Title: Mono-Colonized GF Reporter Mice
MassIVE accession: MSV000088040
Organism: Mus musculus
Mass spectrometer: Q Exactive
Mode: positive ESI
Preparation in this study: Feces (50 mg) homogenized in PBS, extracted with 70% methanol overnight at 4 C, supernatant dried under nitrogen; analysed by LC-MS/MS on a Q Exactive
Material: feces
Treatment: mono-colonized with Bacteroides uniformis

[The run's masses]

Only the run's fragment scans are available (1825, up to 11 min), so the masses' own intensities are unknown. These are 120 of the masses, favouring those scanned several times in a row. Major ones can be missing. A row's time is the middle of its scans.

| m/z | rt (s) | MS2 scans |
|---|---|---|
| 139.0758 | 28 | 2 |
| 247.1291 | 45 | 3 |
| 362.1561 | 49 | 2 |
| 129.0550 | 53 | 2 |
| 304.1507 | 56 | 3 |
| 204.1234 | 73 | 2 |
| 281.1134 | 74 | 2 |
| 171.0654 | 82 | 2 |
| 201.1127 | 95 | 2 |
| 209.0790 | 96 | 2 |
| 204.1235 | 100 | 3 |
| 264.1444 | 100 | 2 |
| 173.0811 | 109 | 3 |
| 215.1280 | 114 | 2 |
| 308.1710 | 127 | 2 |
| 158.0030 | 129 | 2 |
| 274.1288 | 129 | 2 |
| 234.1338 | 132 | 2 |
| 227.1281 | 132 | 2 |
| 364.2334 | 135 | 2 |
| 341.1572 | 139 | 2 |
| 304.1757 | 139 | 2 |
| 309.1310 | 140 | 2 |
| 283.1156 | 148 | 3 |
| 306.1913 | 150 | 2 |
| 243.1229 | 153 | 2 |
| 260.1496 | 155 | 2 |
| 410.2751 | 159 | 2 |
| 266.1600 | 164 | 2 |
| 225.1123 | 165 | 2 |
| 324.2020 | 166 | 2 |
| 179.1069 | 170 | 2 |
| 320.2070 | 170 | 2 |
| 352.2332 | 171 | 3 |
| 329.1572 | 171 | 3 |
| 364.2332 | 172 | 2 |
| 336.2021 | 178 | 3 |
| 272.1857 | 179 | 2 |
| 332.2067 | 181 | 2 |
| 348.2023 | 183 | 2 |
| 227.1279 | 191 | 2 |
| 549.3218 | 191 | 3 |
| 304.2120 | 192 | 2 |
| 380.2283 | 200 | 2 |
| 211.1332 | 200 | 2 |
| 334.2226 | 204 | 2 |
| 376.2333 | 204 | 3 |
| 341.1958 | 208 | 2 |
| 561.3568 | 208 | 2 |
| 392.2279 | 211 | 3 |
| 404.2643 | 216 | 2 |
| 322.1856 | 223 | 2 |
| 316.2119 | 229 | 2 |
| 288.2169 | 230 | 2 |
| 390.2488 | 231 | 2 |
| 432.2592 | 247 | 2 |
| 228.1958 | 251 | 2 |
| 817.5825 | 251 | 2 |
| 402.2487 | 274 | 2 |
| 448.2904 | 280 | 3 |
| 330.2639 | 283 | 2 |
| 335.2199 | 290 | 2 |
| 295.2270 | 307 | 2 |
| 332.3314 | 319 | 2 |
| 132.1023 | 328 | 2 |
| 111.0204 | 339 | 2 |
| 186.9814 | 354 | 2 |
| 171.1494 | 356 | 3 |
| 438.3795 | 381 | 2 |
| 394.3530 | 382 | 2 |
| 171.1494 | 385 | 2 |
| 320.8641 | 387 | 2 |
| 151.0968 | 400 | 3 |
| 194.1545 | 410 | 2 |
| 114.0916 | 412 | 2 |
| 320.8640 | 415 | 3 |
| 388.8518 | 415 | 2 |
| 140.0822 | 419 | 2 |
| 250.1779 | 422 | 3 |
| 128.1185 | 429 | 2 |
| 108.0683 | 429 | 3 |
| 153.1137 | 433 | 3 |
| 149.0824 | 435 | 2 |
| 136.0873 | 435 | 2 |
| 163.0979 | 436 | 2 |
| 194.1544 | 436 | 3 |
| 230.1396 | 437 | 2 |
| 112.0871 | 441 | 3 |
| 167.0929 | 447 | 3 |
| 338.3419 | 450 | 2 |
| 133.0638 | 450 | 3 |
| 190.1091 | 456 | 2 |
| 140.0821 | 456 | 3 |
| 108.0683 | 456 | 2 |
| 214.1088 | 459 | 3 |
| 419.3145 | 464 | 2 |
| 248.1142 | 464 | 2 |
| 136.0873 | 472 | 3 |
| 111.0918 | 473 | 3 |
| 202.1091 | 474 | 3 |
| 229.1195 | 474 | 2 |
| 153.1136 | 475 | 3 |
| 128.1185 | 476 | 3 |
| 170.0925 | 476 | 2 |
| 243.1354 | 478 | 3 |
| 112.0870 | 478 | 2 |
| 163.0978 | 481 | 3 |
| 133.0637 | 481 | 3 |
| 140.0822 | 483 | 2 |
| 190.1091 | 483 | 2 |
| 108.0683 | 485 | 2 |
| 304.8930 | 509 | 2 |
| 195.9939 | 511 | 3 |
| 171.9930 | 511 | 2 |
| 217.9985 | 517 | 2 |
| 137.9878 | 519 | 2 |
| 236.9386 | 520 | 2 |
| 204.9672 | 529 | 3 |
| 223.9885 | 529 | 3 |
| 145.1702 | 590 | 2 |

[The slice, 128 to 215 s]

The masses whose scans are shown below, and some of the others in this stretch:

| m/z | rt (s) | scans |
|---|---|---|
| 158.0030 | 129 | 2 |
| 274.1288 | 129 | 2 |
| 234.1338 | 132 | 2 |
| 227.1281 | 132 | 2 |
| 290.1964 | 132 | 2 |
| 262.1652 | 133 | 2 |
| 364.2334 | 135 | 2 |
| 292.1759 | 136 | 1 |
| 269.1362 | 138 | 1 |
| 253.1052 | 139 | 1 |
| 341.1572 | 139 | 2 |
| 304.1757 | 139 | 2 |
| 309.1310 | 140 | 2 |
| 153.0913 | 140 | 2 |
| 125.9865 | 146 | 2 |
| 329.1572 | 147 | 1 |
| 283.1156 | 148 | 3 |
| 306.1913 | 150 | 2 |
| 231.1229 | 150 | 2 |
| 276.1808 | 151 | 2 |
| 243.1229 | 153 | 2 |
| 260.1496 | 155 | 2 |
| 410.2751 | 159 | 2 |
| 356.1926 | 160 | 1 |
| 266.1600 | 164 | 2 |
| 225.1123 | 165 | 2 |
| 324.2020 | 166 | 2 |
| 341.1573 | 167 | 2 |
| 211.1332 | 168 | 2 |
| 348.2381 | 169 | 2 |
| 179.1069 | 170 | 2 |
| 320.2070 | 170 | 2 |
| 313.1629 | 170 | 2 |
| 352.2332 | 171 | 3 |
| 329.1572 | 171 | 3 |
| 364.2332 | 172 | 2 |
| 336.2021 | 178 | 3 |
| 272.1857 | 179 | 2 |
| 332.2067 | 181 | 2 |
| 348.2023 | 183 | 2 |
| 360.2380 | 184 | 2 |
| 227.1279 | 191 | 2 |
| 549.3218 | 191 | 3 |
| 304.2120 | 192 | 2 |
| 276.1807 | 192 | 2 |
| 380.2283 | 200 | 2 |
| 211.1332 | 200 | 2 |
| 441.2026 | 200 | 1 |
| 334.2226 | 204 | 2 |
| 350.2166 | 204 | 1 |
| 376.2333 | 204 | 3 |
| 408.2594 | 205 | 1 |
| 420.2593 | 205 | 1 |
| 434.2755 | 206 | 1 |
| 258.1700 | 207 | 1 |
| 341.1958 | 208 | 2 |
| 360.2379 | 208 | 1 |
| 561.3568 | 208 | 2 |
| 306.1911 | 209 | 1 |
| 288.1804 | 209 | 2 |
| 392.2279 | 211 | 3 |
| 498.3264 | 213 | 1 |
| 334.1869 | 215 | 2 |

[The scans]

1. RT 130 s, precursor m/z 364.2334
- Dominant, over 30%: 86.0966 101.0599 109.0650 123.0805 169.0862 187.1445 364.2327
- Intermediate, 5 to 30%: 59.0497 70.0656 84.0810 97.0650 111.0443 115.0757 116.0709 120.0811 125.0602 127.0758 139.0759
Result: Composition C17H34NO7+; not identified further. A better scan would help confirm this.
Peak formulas, by exact mass:
59.0497 = C3H7O+
97.0650 = C6H9O+
101.0599 = C5H9O2+
109.0650 = C7H9O+
111.0443 = C6H7O2+
115.0757 = C6H11O2+
125.0602 = C7H9O2+
127.0758 = C7H11O2+
139.0759 = C8H11O2+
169.0862 = C9H13O3+
364.2327 = C17H34NO7+ (precursor)

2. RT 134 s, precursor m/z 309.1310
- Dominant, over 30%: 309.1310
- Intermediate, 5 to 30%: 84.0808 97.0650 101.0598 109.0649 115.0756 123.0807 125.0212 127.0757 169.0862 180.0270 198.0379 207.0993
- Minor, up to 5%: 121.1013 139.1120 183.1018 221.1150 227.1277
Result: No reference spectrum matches. No formula scored well. Small ions: 139.1120 C9H15O+, 127.0757 C7H11O2+, 115.0756 C6H11O2+, 109.0649 C7H9O+, 101.0598 C5H9O2+, 97.0650 C6H9O+, 84.0808 C5H10N+.

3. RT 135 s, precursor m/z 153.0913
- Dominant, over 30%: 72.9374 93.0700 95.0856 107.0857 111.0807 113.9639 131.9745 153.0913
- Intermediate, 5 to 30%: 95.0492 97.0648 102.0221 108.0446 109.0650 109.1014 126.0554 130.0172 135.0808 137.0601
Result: Composition C9H13O2+; not identified further.
Peak formulas, by exact mass:
93.0700 = C7H9+ loss of C2H4O2
95.0492 = C6H7O+ loss of C3H6O
95.0856 = C7H11+ loss of C2H2O2
97.0648 = C6H9O+ loss of C3H4O
107.0857 = C8H11+ loss of CH2O2
109.0650 = C7H9O+ loss of C2H4O
109.1014 = C8H13+ loss of CO2
111.0807 = C7H11O+ loss of C2H2O
135.0808 = C9H11O+ loss of H2O
137.0601 = C8H9O2+ loss of CH4
153.0913 = C9H13O2+ (precursor)

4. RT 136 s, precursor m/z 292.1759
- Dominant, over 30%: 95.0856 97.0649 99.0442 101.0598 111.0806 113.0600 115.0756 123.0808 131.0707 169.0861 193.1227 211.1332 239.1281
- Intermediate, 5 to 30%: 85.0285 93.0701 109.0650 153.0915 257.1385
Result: Best ion formula, uncertain: C13H26NO6+.
Peak formulas, by exact mass:
85.0285 = C4H5O2+
93.0701 = C7H9+
95.0856 = C7H11+ loss of C6H15NO6
97.0649 = C6H9O+ loss of C7H17NO5
99.0442 = C5H7O2+ loss of C8H19NO4
101.0598 = C5H9O2+ loss of C8H17NO4
109.0650 = C7H9O+
111.0806 = C7H11O+ loss of C6H15NO5
113.0600 = C6H9O2+ loss of C7H17NO4
115.0756 = C6H11O2+ loss of C7H15NO4
131.0707 = C6H11O3+ loss of C7H15NO3
153.0915 = C9H13O2+
193.1227 = C12H17O2+
211.1332 = C12H19O3+
239.1281 = C13H19O4+ loss of 2 H2O + NH3
257.1385 = C13H21O5+ loss of H2O + NH3

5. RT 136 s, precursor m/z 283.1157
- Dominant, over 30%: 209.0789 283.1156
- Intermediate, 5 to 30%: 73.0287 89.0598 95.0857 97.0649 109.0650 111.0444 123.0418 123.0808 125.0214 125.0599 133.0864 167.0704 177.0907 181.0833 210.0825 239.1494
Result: Likely formula C12H20O6 ([M+Na]+, ion C12H20NaO6+).
Peak formulas, by exact mass:
73.0287 = C3H5O2+
89.0598 = C4H9O2+ loss of C8H11NaO4
95.0857 = C7H11+ loss of C5H9NaO6
97.0649 = C6H9O+ loss of C6H11NaO5
109.0650 = C7H9O+ loss of C5H11NaO5
111.0444 = C6H7O2+ loss of C6H13NaO4
123.0418 = C5H8NaO2+ loss of C7H12O4
125.0214 = C4H6NaO3+ loss of C8H14O3
125.0599 = C7H9O2+ loss of C5H11NaO4
133.0864 = C6H13O3+ loss of C6H7NaO3
167.0704 = C9H11O3+
177.0907 = C11H13O2+
181.0833 = C8H14NaO3+ loss of C4H6O3
209.0789 = C9H14NaO4+ loss of C3H6O2
283.1156 = C12H20NaO6+ (precursor)

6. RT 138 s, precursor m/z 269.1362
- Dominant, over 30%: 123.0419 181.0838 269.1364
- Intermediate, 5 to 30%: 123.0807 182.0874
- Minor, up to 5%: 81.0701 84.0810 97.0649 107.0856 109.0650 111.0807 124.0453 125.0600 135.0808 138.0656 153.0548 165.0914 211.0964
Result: Best ion formula, uncertain: C12H22NaO5+.
Peak formulas, by exact mass:
109.0650 = C7H9O+
123.0419 = C5H8NaO2+ loss of C7H14O3
165.0914 = C10H13O2+
181.0838 = C8H14NaO3+ loss of C4H8O2
269.1364 = C12H22NaO5+ (precursor)

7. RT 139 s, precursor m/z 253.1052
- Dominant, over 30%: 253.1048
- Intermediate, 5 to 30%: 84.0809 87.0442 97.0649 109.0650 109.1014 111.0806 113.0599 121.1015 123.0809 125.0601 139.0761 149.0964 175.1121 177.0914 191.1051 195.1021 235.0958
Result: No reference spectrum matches. No formula scored well. Mass differences fit H2O to 235.0958. Small ions: 139.0761 C8H11O2+, 125.0601 C7H9O2+, 113.0599 C6H9O2+, 111.0806 C7H11O+, 109.1014 C8H13+, 109.0650 C7H9O+, 97.0649 C6H9O+, 87.0442 C4H7O2+, 84.0809 C5H10N+.

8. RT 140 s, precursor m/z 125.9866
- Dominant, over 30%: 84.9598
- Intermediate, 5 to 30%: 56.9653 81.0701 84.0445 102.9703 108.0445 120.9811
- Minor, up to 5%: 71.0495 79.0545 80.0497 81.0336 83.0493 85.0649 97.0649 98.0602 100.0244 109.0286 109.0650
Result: Reads as calcium adduct ion (CaC3H4NO2+).

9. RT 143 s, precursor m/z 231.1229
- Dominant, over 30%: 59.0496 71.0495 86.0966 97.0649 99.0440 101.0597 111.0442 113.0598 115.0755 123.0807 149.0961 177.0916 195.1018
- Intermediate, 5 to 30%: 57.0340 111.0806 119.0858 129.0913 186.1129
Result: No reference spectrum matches. No formula scored well. Mass differences fit 2 H2O to 195.1018, 3 H2O to 177.0916. Small ions: 129.0913 C7H13O2+, 115.0755 C6H11O2+, 113.0598 C6H9O2+, 111.0806 C7H11O+, 111.0442 C6H7O2+, 97.0649 C6H9O+, 86.0966 C5H12N+, 71.0495 C4H7O+, 59.0496 C3H7O+, 57.0340 C3H5O+.

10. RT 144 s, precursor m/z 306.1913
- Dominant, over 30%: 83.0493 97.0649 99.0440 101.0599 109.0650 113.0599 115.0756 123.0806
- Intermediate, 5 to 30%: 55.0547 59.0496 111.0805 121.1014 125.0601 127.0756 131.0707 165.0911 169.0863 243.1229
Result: Likely formula C14H24O6 ([M+NH4]+, ion C14H28NO6+).
Peak formulas, by exact mass:
55.0547 = C4H7+
59.0496 = C3H7O+
83.0493 = C5H7O+
97.0649 = C6H9O+
99.0440 = C5H7O2+
101.0599 = C5H9O2+
109.0650 = C7H9O+
111.0805 = C7H11O+ loss of C7H17NO5
113.0599 = C6H9O2+ loss of C8H19NO4
115.0756 = C6H11O2+ loss of C8H17NO4
125.0601 = C7H9O2+
127.0756 = C7H11O2+ loss of C7H17NO4
131.0707 = C6H11O3+ loss of C8H17NO3
165.0911 = C10H13O2+
243.1229 = C12H19O5+

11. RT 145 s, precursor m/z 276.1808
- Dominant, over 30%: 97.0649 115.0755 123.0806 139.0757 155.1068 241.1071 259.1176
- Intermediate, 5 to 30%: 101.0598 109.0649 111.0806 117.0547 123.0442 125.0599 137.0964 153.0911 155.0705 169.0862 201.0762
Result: Likely formula C13H22O5 ([M+NH4]+, ion C13H26NO5+).
Peak formulas, by exact mass:
97.0649 = C6H9O+ loss of C7H17NO4
101.0598 = C5H9O2+ loss of C8H17NO3
109.0649 = C7H9O+
111.0806 = C7H11O+ loss of C6H15NO4
115.0755 = C6H11O2+ loss of C7H15NO3
117.0547 = C5H9O3+ loss of C8H17NO2
123.0442 = C7H7O2+
125.0599 = C7H9O2+
137.0964 = C9H13O+
139.0757 = C8H11O2+
155.1068 = C9H15O2+ loss of C4H11NO3

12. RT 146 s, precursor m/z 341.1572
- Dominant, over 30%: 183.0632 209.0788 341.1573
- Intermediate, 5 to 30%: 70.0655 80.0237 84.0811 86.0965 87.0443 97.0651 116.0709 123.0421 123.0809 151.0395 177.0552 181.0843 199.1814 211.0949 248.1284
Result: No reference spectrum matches. Tentative formulas, best first: C13H21N6O5+, score 0.44. Small ions: 116.0709 C5H10NO2+, 97.0651 C6H9O+, 87.0443 C4H7O2+, 86.0965 C5H12N+, 84.0811 C5H10N+, 80.0237 C3H2N3+, 70.0655 C4H8N+.

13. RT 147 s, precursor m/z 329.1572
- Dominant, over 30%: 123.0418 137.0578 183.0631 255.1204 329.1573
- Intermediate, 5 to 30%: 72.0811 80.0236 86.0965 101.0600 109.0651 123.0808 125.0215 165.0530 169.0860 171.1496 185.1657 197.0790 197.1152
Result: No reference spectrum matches. No formula scored well. Mass differences fit C5H8O4 to 197.1152. Small ions: 171.1496 C9H19N2O+, 109.0651 C7H9O+, 101.0600 C5H9O2+, 86.0965 C5H12N+, 72.0811 C4H10N+.

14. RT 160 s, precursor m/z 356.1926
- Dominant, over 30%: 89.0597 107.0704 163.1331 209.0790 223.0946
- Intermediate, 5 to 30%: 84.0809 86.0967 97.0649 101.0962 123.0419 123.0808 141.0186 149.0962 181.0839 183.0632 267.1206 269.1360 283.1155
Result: Likely formula C14H26O9 ([M+NH4]+, ion C14H30NO9+). A better scan would help confirm this.
Possible structures for C14H26O9 [M+NH4]+ (probability):
CCCCOCCOCCOC1OC(C(=O)O)C(O)C(O)C1O (in silico) (18%)
something else (82%)
Peak formulas, by exact mass:
89.0597 = C4H9O2+
97.0649 = C6H9O+
101.0962 = C6H13O+
107.0704 = C4H11O3+
141.0186 = C6H5O4+
149.0962 = C10H13O+
163.1331 = C8H19O3+ loss of C6H11NO6

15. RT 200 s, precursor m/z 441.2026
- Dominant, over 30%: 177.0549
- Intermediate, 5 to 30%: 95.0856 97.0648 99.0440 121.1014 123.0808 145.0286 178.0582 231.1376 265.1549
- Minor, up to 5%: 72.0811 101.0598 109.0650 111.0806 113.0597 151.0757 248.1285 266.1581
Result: [M+H]+ of C24H28N2O6, probably Diferuloyl putrescine, COc1cc(C=CC(=O)NCCCCNC(=O)C=Cc2ccc(O)c(OC)c2)ccc1O.
Possible structures for C24H28N2O6 [M+H]+ (probability):
Diferuloyl putrescine, COc1cc(C=CC(=O)NCCCCNC(=O)C=Cc2ccc(O)c(OC)c2)ccc1O (88%)
something else (12%)
Peak formulas, by exact mass:
95.0856 = C7H11+
97.0648 = C6H9O+
99.0440 = C5H7O2+
101.0598 = C5H9O2+
109.0650 = C7H9O+
145.0286 = C9H5O2+
177.0549 = C10H9O3+ feruloyl acylium
231.1376 = C15H19O2+
265.1549 = C14H21N2O3+ (piece *NCCCCNC(=O)C=Cc1ccc(O)c(OC)c1)

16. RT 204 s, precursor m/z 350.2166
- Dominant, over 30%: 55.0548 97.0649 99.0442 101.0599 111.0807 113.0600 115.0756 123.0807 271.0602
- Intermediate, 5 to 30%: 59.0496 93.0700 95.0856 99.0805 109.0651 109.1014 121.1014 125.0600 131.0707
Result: Likely formula C16H28O7 ([M+NH4]+, ion C16H32NO7+).
Peak formulas, by exact mass:
55.0548 = C4H7+
59.0496 = C3H7O+
93.0700 = C7H9+
95.0856 = C7H11+
97.0649 = C6H9O+
99.0442 = C5H7O2+
99.0805 = C6H11O+
101.0599 = C5H9O2+
109.0651 = C7H9O+
109.1014 = C8H13+
111.0807 = C7H11O+
113.0600 = C6H9O2+
115.0756 = C6H11O2+
125.0600 = C7H9O2+
131.0707 = C6H11O3+

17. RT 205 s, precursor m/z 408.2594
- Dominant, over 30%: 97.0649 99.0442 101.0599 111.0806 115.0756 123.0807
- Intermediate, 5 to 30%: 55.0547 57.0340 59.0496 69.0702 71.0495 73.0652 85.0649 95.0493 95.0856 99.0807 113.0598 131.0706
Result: Likely formula C19H34O8 ([M+NH4]+, ion C19H38NO8+).
Peak formulas, by exact mass:
55.0547 = C4H7+
57.0340 = C3H5O+
59.0496 = C3H7O+
69.0702 = C5H9+
71.0495 = C4H7O+
73.0652 = C4H9O+
85.0649 = C5H9O+
95.0493 = C6H7O+
95.0856 = C7H11+
97.0649 = C6H9O+
99.0442 = C5H7O2+
99.0807 = C6H11O+
101.0599 = C5H9O2+
111.0806 = C7H11O+
113.0598 = C6H9O2+
115.0756 = C6H11O2+
131.0706 = C6H11O3+

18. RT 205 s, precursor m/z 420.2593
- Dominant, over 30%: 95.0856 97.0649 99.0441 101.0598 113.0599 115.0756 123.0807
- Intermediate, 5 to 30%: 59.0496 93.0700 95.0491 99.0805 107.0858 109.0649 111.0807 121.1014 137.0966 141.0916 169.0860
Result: Likely formula C20H34O8 ([M+NH4]+, ion C20H38NO8+).
Peak formulas, by exact mass:
59.0496 = C3H7O+
93.0700 = C7H9+
95.0491 = C6H7O+
95.0856 = C7H11+
97.0649 = C6H9O+
99.0441 = C5H7O2+
99.0805 = C6H11O+
101.0598 = C5H9O2+
107.0858 = C8H11+
109.0649 = C7H9O+
111.0807 = C7H11O+
113.0599 = C6H9O2+
115.0756 = C6H11O2+
137.0966 = C9H13O+
141.0916 = C8H13O2+
169.0860 = C9H13O3+

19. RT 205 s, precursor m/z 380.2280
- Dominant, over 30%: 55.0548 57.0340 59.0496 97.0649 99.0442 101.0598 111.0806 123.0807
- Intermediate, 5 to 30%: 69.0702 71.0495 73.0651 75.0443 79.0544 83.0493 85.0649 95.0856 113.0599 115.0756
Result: Likely formula C17H30O8 ([M+NH4]+, ion C17H34NO8+).
Peak formulas, by exact mass:
55.0548 = C4H7+
57.0340 = C3H5O+
59.0496 = C3H7O+
69.0702 = C5H9+
71.0495 = C4H7O+
73.0651 = C4H9O+
75.0443 = C3H7O2+
79.0544 = C6H7+
83.0493 = C5H7O+
85.0649 = C5H9O+
95.0856 = C7H11+
97.0649 = C6H9O+
99.0442 = C5H7O2+
101.0598 = C5H9O2+
111.0806 = C7H11O+
113.0599 = C6H9O2+
115.0756 = C6H11O2+

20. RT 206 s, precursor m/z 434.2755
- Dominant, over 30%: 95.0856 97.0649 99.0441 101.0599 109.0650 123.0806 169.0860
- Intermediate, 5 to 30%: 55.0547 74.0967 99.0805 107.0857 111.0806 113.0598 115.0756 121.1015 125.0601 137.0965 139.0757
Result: Best ion formula, uncertain: C21H40NO8+.
Peak formulas, by exact mass:
55.0547 = C4H7+
95.0856 = C7H11+
97.0649 = C6H9O+
99.0441 = C5H7O2+
99.0805 = C6H11O+
101.0599 = C5H9O2+
107.0857 = C8H11+
109.0650 = C7H9O+
111.0806 = C7H11O+
113.0598 = C6H9O2+
115.0756 = C6H11O2+
125.0601 = C7H9O2+
137.0965 = C9H13O+
139.0757 = C8H11O2+
169.0860 = C9H13O3+

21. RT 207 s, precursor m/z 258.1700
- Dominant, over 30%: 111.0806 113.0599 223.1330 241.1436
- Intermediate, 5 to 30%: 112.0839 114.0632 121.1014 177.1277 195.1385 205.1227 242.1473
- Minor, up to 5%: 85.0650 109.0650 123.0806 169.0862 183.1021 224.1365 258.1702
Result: Composition C13H24NO4+; not identified further.
Peak formulas, by exact mass:
111.0806 = C7H11O+ loss of C6H13NO3
113.0599 = C6H9O2+ loss of C7H15NO2
177.1277 = C12H17O+
195.1385 = C12H19O2+ loss of CH5NO2
205.1227 = C13H17O2+ loss of 2 H2O + NH3
223.1330 = C13H19O3+ loss of H2O + NH3
241.1436 = C13H21O4+ loss of NH3
258.1702 = C13H24NO4+ (precursor)

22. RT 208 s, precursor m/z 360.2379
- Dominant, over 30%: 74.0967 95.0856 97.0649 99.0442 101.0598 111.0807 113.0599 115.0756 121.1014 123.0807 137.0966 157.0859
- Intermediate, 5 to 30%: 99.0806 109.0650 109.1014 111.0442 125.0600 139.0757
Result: Composition C18H34NO6+; not identified further.
Peak formulas, by exact mass:
95.0856 = C7H11+
97.0649 = C6H9O+
99.0442 = C5H7O2+
99.0806 = C6H11O+
101.0598 = C5H9O2+
109.0650 = C7H9O+
109.1014 = C8H13+
111.0442 = C6H7O2+
111.0807 = C7H11O+
113.0599 = C6H9O2+
115.0756 = C6H11O2+
125.0600 = C7H9O2+
137.0966 = C9H13O+
139.0757 = C8H11O2+
157.0859 = C8H13O3+

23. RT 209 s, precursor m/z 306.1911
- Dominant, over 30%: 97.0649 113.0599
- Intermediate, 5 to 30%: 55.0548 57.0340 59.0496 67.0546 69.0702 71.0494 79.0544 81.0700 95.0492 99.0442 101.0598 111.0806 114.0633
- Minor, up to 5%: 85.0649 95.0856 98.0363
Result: Likely formula C14H24O6 ([M+NH4]+, ion C14H28NO6+).
Peak formulas, by exact mass:
55.0548 = C4H7+
57.0340 = C3H5O+
59.0496 = C3H7O+
67.0546 = C5H7+
69.0702 = C5H9+
71.0494 = C4H7O+
79.0544 = C6H7+
81.0700 = C6H9+
85.0649 = C5H9O+
95.0492 = C6H7O+
95.0856 = C7H11+
97.0649 = C6H9O+
99.0442 = C5H7O2+
101.0598 = C5H9O2+
111.0806 = C7H11O+ loss of C7H17NO5
113.0599 = C6H9O2+ loss of C8H19NO4

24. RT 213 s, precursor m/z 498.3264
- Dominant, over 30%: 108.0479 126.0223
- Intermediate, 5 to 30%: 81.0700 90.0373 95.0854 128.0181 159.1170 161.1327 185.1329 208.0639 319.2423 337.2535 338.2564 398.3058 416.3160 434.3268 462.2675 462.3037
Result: Likely formula C27H47NO5S ([M+H]+, ion C27H48NO5S+).
Possible structures for C27H47NO5S [M+H]+ (probability):
CC(CCC(=O)NCCS(C)=O)C1CCC2C3C(O)C(O)C4CC(O)CCC4(C)C3CCC12C (in silico) (17%)
CC(CCC(=O)NCCS(C)=O)C1CCC2C3C(O)CC4CC(O)CCC4(C)C3CC(O)C12C (5%)
something else (78%)
Peak formulas, by exact mass:
81.0700 = C6H9+
90.0373 = C3H8NS+
95.0854 = C7H11+
108.0479 = C3H10NOS+
126.0223 = C2H8NO3S+
159.1170 = C12H15+
161.1327 = C12H17+
185.1329 = C14H17+
208.0639 = C7H14NO4S+
319.2423 = C24H31+
337.2535 = C24H33O+
398.3058 = C26H40NO2+
416.3160 = C26H42NO3+
434.3268 = C26H44NO4+ loss of CH4OS
462.3037 = C27H44NO3S+ loss of 2 H2O

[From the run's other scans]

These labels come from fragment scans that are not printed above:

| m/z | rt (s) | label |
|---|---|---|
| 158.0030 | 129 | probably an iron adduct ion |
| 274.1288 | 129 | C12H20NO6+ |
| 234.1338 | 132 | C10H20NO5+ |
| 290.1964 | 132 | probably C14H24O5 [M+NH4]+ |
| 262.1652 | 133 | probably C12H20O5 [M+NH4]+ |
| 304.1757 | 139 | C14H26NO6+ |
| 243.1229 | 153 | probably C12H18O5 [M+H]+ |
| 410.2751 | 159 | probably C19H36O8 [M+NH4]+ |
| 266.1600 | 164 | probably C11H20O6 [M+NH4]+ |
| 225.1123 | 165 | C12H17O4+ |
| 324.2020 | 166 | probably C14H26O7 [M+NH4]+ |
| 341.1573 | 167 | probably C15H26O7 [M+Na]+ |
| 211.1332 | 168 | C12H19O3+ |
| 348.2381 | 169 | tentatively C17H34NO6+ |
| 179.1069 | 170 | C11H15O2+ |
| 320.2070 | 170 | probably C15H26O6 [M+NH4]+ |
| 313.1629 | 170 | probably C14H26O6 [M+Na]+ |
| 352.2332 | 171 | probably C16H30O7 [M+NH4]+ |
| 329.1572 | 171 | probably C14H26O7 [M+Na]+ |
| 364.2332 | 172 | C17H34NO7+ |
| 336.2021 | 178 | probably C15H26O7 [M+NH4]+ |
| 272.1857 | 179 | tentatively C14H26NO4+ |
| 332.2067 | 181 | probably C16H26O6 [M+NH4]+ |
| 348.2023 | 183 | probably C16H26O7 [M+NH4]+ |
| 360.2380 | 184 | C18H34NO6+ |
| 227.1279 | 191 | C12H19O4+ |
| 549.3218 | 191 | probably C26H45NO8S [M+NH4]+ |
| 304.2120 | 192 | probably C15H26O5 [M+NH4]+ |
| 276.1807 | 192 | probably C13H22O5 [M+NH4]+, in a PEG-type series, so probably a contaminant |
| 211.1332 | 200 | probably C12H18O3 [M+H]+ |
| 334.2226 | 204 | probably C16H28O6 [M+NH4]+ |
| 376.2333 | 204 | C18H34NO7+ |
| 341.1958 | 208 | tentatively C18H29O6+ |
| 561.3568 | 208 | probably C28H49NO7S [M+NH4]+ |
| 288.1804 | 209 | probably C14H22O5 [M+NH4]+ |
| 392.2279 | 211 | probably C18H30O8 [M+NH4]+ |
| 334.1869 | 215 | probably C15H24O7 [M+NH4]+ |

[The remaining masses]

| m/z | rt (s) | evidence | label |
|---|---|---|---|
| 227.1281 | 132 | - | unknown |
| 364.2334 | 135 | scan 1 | probably C17H34NO7+ |
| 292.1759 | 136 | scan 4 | tentatively C13H26NO6+ |
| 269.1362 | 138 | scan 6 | tentatively C12H22NaO5+ |
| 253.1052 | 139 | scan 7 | unknown |
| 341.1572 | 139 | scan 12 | unknown |
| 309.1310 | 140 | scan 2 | unknown |
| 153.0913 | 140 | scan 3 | C9H13O2+ |
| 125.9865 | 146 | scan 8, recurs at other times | probably a calcium adduct ion (perhaps background, or a peak's tail) |
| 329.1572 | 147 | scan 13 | unknown |
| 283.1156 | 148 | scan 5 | probably C12H20O6 [M+Na]+ |
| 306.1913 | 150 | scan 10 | probably C14H24O6 [M+NH4]+ |
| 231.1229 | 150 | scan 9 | unknown |
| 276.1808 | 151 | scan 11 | probably C13H22O5 [M+NH4]+ |
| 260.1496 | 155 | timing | probably [M+NH4]+ of the molecule that gives 243.1229 (C12H18O5) |
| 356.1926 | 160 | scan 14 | probably C14H26O9 [M+NH4]+ |
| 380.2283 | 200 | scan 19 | probably C17H30O8 [M+NH4]+ |
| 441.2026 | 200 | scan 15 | likely Diferuloyl putrescine, C24H28N2O6 [M+H]+ |
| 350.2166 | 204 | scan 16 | probably C16H28O7 [M+NH4]+ |
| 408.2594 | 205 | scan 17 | probably C19H34O8 [M+NH4]+, in a PEG-type series, so probably a contaminant |
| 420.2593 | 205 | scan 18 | probably C20H34O8 [M+NH4]+ |
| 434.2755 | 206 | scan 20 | tentatively C21H40NO8+ |
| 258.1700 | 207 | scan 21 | C13H24NO4+ |
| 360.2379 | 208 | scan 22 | C18H34NO6+ |
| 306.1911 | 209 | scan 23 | probably C14H24O6 [M+NH4]+ |
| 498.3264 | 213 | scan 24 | probably C27H47NO5S [M+H]+ |

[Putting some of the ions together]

- At 153 s, 2 masses probably come from one molecule, C12H18O5: 243.1229 [M+H]+ and 260.1496 [M+NH4]+.